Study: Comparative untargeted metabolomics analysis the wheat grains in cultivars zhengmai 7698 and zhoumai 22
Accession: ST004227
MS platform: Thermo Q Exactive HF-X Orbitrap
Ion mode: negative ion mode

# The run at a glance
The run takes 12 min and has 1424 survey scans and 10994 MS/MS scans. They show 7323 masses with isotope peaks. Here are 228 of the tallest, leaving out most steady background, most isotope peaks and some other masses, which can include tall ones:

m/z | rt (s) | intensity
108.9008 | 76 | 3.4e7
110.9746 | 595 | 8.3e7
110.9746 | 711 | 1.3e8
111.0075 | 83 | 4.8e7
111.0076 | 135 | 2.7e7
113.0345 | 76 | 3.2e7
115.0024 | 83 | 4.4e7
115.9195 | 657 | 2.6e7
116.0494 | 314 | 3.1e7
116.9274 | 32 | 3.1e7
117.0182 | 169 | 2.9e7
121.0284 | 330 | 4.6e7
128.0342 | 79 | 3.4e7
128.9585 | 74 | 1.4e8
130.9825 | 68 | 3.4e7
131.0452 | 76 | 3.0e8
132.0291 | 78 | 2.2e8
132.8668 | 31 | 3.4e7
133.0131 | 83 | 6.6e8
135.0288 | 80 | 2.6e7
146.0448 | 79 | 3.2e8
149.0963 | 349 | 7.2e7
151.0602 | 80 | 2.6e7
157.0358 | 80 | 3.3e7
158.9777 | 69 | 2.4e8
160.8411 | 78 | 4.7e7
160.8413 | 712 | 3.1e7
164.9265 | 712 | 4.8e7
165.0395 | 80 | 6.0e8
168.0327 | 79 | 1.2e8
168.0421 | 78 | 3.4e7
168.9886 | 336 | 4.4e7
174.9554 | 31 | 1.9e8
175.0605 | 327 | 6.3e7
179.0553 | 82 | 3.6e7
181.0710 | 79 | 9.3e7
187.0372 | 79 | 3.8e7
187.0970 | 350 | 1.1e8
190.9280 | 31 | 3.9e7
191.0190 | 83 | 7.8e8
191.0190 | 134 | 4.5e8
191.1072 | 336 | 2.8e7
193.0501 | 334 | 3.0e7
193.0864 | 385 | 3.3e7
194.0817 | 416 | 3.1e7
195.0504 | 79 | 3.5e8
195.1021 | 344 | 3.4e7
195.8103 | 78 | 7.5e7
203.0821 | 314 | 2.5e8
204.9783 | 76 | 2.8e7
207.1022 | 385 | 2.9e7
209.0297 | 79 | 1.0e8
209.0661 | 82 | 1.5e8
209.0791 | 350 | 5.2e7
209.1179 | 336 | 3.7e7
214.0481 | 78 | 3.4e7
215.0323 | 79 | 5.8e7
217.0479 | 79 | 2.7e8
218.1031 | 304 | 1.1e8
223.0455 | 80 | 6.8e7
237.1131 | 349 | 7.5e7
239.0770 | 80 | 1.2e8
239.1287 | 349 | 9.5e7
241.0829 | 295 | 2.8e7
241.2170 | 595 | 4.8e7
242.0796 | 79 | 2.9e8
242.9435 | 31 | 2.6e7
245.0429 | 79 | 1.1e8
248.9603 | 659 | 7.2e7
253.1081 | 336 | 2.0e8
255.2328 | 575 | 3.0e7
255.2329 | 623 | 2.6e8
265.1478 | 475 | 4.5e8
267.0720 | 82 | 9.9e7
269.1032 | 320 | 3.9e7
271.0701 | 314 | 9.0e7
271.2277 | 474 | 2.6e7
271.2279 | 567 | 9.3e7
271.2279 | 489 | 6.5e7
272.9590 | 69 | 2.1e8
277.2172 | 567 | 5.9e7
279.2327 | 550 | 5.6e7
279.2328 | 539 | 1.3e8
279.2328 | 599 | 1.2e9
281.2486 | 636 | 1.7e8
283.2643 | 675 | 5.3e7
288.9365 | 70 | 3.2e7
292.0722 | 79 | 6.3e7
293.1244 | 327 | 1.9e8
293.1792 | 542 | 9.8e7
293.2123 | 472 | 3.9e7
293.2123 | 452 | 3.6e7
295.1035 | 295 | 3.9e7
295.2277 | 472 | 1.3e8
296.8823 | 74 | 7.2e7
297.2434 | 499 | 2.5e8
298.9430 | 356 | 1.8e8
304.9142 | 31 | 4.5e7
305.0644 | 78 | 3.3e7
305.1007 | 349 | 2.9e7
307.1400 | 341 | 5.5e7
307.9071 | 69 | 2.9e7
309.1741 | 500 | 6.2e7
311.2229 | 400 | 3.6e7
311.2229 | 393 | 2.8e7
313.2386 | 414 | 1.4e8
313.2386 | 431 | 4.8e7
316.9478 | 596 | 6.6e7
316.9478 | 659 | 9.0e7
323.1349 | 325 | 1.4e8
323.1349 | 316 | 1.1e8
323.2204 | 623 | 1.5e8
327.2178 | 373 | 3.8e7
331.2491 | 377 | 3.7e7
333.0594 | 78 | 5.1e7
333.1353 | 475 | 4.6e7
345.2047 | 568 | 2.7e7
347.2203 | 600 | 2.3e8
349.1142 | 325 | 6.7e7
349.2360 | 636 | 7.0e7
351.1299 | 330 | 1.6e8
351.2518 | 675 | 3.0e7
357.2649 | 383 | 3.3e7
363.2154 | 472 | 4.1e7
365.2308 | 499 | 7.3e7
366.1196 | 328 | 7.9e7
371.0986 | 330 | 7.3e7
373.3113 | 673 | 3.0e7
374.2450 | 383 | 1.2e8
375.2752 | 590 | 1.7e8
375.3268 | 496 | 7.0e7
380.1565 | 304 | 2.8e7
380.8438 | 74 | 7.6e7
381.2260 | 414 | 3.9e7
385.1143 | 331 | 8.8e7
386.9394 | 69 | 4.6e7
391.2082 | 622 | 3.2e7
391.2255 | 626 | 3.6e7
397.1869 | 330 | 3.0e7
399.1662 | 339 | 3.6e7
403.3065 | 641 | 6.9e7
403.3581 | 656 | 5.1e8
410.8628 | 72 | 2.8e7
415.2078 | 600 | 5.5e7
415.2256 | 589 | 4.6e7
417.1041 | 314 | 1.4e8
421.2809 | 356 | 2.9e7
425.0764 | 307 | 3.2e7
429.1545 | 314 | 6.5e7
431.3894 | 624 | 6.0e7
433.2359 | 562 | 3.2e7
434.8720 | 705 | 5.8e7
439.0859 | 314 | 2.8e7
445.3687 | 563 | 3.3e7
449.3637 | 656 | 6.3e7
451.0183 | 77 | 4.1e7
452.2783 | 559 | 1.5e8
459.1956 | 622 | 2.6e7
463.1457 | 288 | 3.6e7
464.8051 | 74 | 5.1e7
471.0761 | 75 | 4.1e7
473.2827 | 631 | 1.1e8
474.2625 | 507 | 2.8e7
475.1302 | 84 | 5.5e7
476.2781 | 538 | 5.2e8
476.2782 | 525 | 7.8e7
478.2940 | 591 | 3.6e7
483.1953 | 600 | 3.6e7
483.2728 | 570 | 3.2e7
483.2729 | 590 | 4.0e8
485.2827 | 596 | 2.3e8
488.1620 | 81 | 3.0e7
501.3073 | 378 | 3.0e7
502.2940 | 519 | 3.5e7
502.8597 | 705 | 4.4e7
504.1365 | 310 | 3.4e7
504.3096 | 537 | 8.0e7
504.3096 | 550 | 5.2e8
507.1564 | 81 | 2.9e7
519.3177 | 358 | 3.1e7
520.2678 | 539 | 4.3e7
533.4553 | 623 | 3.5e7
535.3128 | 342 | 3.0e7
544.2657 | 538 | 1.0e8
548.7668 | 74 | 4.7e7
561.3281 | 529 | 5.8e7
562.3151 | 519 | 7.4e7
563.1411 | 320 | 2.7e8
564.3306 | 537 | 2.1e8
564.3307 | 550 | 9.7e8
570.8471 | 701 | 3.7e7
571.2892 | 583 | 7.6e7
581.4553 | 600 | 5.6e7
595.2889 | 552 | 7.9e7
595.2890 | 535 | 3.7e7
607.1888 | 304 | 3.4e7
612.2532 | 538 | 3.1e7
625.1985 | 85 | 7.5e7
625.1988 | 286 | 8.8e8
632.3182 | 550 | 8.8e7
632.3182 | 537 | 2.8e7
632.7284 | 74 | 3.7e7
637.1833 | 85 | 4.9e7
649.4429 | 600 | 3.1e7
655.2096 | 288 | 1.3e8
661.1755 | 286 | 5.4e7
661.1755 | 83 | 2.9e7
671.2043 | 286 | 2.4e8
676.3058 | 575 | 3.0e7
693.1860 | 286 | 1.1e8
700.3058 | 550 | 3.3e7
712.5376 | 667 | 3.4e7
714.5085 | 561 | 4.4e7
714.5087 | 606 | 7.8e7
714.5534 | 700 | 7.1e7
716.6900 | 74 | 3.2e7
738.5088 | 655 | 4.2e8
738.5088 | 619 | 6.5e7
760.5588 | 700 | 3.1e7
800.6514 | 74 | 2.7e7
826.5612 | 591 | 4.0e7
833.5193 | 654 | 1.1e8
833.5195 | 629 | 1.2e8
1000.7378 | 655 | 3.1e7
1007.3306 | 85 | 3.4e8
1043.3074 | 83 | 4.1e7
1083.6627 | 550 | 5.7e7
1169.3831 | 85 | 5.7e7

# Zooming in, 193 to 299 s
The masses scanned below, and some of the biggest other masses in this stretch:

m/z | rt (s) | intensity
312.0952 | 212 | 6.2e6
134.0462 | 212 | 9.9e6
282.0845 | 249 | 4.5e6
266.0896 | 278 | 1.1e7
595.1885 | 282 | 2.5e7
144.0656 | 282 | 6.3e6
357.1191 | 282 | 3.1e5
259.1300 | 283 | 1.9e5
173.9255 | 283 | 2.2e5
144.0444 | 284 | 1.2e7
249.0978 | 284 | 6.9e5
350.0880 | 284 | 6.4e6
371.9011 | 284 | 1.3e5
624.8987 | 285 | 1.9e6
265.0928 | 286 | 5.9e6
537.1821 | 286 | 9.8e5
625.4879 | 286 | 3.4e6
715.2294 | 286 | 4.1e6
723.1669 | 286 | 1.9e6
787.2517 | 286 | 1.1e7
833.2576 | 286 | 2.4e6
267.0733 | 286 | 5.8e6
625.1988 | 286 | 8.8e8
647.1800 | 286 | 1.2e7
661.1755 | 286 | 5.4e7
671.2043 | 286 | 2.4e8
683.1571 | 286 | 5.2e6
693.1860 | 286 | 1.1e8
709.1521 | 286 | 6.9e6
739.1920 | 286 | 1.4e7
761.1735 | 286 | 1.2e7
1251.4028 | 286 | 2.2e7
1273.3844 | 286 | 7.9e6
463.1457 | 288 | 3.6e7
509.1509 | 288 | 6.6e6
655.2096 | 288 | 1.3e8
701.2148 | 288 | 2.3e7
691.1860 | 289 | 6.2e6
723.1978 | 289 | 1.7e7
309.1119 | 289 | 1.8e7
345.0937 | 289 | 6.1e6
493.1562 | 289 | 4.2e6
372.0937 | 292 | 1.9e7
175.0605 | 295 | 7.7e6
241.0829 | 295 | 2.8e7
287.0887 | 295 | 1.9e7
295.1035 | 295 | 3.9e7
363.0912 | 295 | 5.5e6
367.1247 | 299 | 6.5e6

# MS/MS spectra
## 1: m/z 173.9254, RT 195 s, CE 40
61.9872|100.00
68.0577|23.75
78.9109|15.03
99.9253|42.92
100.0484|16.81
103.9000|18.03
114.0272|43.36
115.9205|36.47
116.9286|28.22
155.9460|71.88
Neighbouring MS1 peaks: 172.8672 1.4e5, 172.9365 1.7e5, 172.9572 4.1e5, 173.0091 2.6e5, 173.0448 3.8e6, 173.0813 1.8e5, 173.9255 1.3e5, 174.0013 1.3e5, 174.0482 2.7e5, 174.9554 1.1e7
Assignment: Reads as inorganic or metal-containing ion. Estimated probability 0.80. The spectrum may be mixed.

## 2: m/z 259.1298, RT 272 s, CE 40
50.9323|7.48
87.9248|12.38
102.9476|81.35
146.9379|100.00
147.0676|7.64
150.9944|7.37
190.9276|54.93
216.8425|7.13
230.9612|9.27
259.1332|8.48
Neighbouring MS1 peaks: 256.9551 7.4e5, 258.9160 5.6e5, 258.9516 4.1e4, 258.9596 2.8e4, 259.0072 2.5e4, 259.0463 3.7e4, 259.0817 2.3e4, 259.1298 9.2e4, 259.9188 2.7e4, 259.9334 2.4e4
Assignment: Reads as inorganic or metal-containing ion. Estimated probability 0.80. The spectrum may be mixed.

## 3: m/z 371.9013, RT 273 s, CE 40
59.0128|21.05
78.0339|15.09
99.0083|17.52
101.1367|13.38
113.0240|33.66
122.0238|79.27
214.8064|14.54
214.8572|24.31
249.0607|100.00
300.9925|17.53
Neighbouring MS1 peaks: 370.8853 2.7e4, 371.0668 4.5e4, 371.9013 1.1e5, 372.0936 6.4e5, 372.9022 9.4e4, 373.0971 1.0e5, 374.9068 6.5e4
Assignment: Unassigned. The spectrum may be mixed.

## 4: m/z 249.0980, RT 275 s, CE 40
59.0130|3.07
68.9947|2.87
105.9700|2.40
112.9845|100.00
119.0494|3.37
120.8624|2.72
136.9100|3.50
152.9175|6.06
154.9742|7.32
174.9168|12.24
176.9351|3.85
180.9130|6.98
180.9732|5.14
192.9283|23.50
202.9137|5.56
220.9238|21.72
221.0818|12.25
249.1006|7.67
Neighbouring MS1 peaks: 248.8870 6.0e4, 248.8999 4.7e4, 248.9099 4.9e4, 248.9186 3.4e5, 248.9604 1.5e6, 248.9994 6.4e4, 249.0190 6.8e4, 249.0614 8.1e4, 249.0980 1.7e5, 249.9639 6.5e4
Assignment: Reads as inorganic or metal-containing ion. Estimated probability 0.80. The spectrum may be mixed.

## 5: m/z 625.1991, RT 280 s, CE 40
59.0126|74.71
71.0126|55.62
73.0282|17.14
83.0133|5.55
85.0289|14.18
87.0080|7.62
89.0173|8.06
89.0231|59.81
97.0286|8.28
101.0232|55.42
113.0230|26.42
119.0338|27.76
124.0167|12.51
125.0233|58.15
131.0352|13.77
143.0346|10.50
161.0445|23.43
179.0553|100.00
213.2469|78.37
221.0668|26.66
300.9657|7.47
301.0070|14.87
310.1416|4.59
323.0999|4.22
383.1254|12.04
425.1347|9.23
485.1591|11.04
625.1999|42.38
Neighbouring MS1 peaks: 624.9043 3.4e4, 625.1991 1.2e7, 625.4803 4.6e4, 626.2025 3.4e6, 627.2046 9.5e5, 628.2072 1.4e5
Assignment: Tentatively COc1ccc(OC2OC(COC3OC(COC4OC(CO)C(O)C(O)C4O)C(O)C(O)C3O)C(O)C(O)C2O)cc1O or a related isomer (C25H38O18, [M-H]-). Estimated probability 0.51.
Peaks: 59.0126 C2H3O2-; 71.0126 C3H3O2-; 73.0282 C3H5O2-; 83.0133 C4H3O2-; 85.0289 C4H5O2-; 87.0080 C3H3O3-; 89.0231 C3H5O3-; 97.0286 C5H5O2-; 101.0232 C4H5O3-; 113.0230 C5H5O3-; 119.0338 C4H7O4-; 125.0233 C6H5O3-; 143.0346 C6H7O4-; 161.0445 C6H9O5-; 179.0553 C6H11O6-; 625.1999 C25H37O18- precursor

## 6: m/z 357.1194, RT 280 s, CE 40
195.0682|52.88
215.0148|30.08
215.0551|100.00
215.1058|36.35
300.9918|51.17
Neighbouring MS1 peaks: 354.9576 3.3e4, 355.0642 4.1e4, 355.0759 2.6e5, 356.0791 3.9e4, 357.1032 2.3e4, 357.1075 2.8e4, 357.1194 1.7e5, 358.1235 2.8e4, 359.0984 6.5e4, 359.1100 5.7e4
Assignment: Best ion formula, uncertain: C16H21O9-. Estimated probability 0.54.
Peaks: 215.0551 C9H11O6-; 215.1058 C14H15O2-

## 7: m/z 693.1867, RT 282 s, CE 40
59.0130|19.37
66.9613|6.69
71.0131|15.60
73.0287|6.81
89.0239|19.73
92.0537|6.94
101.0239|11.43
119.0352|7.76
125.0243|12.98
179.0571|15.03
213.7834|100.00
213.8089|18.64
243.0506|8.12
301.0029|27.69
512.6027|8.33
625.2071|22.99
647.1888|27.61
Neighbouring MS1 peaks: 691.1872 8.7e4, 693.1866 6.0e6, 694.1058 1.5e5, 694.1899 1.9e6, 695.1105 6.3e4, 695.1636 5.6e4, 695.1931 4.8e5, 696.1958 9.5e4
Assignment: Appears at about the same time as scan 5, and together they fit one molecule, C25H38O18, as [M-H]- there and [M-H+HCOONa]- here. The ion is then C26H38NaO20-.

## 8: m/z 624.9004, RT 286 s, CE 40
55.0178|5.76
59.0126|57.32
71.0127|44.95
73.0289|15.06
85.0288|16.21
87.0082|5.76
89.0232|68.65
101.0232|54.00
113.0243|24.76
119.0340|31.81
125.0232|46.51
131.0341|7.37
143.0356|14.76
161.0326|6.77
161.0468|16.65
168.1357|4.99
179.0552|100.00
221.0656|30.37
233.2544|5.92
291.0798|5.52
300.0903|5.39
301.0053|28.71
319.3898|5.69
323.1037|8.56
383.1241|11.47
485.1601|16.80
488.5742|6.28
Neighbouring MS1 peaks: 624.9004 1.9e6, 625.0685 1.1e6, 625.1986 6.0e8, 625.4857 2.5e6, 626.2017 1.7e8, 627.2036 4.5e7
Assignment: Not annotated. The spectrum may be mixed.

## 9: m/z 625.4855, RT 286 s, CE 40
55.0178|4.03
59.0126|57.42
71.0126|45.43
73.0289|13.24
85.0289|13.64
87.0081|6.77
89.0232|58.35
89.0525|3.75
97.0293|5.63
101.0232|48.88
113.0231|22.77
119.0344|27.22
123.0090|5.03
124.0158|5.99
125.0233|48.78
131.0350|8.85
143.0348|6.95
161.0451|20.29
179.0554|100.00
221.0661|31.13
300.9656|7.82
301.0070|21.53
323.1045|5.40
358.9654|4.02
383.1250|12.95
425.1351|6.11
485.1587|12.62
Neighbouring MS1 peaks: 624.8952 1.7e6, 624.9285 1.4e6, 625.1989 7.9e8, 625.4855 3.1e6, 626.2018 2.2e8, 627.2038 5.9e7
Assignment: No annotation. The spectrum may be mixed.

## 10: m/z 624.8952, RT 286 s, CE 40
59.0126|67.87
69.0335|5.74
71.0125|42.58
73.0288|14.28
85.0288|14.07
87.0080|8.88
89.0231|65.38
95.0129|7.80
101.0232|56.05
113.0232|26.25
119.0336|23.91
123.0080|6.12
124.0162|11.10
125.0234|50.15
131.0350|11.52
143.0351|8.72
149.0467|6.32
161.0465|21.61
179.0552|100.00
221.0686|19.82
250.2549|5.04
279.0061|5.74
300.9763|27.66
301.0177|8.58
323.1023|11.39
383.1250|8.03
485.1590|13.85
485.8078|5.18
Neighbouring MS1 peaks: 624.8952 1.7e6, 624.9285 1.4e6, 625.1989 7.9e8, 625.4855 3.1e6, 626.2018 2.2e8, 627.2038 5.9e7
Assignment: No confident match or formula. The spectrum may be mixed.

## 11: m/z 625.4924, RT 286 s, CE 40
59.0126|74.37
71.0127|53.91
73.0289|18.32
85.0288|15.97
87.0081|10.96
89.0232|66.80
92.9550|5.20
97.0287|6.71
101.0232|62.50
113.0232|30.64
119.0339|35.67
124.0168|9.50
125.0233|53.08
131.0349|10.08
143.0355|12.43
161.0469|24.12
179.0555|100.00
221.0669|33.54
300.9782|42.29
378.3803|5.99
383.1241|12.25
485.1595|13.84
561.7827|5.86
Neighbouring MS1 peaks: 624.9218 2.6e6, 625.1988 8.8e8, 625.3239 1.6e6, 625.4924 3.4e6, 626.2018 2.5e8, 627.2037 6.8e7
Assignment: Unknown. The spectrum may be mixed.

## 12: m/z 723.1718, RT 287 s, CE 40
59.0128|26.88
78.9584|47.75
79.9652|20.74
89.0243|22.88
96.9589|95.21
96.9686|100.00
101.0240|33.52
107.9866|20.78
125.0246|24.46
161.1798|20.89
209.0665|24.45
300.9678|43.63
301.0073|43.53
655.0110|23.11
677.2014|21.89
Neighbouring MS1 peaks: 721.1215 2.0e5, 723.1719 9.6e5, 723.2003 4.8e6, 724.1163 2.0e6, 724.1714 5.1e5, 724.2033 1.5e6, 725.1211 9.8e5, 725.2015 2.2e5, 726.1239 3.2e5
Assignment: Unassigned. The spectrum may be mixed.

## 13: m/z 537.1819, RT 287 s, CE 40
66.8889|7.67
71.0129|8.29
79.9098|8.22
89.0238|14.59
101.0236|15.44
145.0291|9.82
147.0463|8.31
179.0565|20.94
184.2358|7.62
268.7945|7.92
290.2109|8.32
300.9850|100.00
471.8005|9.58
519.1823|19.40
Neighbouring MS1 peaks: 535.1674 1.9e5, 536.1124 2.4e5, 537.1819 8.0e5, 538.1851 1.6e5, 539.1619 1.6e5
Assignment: Not annotated.

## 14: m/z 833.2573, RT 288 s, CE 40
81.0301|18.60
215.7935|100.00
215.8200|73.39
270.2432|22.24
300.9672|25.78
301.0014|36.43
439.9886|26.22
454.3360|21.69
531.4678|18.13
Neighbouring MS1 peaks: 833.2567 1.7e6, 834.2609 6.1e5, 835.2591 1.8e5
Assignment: Best ion formula, uncertain: C32H49O25-. Another ion of the same compound would help confirm this. Much of the strong signal is not assigned to this ion.

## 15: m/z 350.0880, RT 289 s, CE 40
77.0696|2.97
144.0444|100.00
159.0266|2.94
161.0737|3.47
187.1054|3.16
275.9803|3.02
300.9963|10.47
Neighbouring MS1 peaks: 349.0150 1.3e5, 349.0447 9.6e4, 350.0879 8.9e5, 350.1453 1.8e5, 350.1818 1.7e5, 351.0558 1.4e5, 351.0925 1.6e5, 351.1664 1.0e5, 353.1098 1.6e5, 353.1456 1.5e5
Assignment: Best ion formula, uncertain: C16H16NO8-. Estimated probability 0.71.
Peaks: 144.0444 C9H6NO-

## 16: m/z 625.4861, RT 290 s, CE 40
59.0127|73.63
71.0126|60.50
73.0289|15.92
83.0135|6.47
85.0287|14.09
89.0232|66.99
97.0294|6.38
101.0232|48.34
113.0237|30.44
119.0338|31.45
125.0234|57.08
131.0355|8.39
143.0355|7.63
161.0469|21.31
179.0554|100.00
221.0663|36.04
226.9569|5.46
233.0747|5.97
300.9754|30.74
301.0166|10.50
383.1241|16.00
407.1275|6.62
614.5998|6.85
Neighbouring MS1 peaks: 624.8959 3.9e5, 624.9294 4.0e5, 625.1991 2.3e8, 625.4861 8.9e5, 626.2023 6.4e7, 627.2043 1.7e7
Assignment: No confident match or formula. The spectrum may be mixed.

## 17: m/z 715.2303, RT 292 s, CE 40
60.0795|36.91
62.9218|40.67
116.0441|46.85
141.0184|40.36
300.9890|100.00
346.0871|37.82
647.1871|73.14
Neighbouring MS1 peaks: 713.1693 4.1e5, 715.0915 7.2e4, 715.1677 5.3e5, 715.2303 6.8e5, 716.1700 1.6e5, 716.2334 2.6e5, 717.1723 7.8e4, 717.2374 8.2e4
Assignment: Best ion formula, uncertain: C28H43O21-. Another ion of the same compound would help confirm this.

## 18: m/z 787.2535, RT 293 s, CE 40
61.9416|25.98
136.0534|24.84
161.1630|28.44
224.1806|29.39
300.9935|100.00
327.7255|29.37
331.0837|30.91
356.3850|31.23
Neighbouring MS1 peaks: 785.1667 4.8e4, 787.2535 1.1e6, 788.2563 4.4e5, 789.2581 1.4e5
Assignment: Best ion formula, uncertain: C31H47O23-. A better scan would help confirm this. Much of the strong signal is not assigned to this ion.

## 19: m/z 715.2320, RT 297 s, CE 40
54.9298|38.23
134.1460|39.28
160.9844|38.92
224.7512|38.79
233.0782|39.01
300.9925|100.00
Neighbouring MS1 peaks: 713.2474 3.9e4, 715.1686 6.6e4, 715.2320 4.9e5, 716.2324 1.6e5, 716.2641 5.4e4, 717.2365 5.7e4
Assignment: Best ion formula, uncertain: C28H43O21-. Another ion of the same compound would help confirm this. Much of the strong signal is not assigned to this ion.

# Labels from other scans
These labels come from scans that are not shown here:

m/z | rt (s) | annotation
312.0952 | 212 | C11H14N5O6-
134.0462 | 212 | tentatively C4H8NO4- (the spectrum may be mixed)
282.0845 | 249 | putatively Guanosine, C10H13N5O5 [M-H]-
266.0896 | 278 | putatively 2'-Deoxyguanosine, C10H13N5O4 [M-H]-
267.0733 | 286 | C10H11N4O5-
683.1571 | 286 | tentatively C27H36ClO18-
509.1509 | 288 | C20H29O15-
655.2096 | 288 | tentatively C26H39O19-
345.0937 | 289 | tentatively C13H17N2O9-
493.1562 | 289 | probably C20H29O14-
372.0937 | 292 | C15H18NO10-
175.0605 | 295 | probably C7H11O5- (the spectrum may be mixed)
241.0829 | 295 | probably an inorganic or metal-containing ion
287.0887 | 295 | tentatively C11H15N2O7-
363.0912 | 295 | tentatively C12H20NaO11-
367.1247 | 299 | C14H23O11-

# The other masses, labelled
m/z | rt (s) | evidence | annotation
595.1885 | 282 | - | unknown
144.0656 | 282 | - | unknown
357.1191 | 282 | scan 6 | tentatively C16H21O9-
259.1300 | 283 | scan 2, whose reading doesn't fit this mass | unknown
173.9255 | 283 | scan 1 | probably an inorganic or metal-containing ion
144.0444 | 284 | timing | probably an in-source fragment of the molecule that gives 350.0880 (tentatively C16H16NO8-)
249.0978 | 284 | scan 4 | probably an inorganic or metal-containing ion
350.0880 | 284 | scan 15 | tentatively C16H16NO8-
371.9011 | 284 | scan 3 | unknown
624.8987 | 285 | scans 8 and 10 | unknown
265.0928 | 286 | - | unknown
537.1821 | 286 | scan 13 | unknown
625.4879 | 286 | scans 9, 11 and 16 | unknown
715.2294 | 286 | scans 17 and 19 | tentatively C28H43O21-
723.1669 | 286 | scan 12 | unknown
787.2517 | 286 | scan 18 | tentatively C31H47O23- (the spectrum may be mixed)
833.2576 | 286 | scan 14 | tentatively C32H49O25- (the spectrum may be mixed)
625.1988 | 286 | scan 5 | tentatively COc1ccc(OC2OC(COC3OC(COC4OC(CO)C(O)C(O)C4O)C(O)C(O)C3O)C(O)C(O)C2O)cc1O or an isomer, C25H38O18 [M-H]-
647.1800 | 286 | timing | probably [M+Na-2H]- of the molecule that gives 625.1988 (C25H38O18)
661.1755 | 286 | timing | probably [M+Cl]- of the molecule that gives 625.1988 (C25H38O18)
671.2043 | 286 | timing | probably [M+HCOO]- of the molecule that gives 625.1988 (C25H38O18)
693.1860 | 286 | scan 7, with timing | probably [M-H+HCOONa]- of the molecule that gives 625.1988 (C25H38O18)
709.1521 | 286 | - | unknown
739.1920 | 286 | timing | probably [M+CF3COO]- of the molecule that gives 625.1988 (C25H38O18)
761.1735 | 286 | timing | probably [M+CF3COO]- of the molecule that gives 683.1571 (tentatively C27H36O18)
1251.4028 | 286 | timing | probably [2M-H]- of the molecule that gives 625.1988 (C25H38O18)
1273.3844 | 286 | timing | probably [2M+Na-2H]- of the molecule that gives 625.1988 (C25H38O18)
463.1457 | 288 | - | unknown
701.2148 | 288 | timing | probably [M+HCOO]- of the molecule that gives 655.2096 (tentatively C26H40O19)
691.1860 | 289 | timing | probably [M+Cl]- of the molecule that gives 655.2096 (tentatively C26H40O19)
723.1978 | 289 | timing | probably [M-H+HCOONa]- of the molecule that gives 655.2096 (tentatively C26H40O19)
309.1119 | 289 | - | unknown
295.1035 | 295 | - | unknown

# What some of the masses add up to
- At 286 s, 8 masses probably come from one molecule, tentatively COc1ccc(OC2OC(COC3OC(COC4OC(CO)C(O)C(O)C4O)C(O)C(O)C3O)C(O)C(O)C2O)cc1O or an isomer (C25H38O18): 625.1988 [M-H]-, 671.2043 [M+HCOO]-, 661.1755 [M+Cl]-, 647.1800 [M+Na-2H]-, 693.1860 [M-H+HCOONa]-, 739.1920 [M+CF3COO]-, 1251.4028 [2M-H]- and 1273.3844 [2M+Na-2H]-.
- At 286 s, 2 masses probably come from one molecule, C27H36O18: 683.1571 [M+Cl]- and 761.1735 [M+CF3COO]-.
- At 288 s, 4 masses probably come from one molecule, C26H40O19: 655.2096 [M-H]-, 701.2148 [M+HCOO]-, 691.1860 [M+Cl]- and 723.1978 [M-H+HCOONa]-.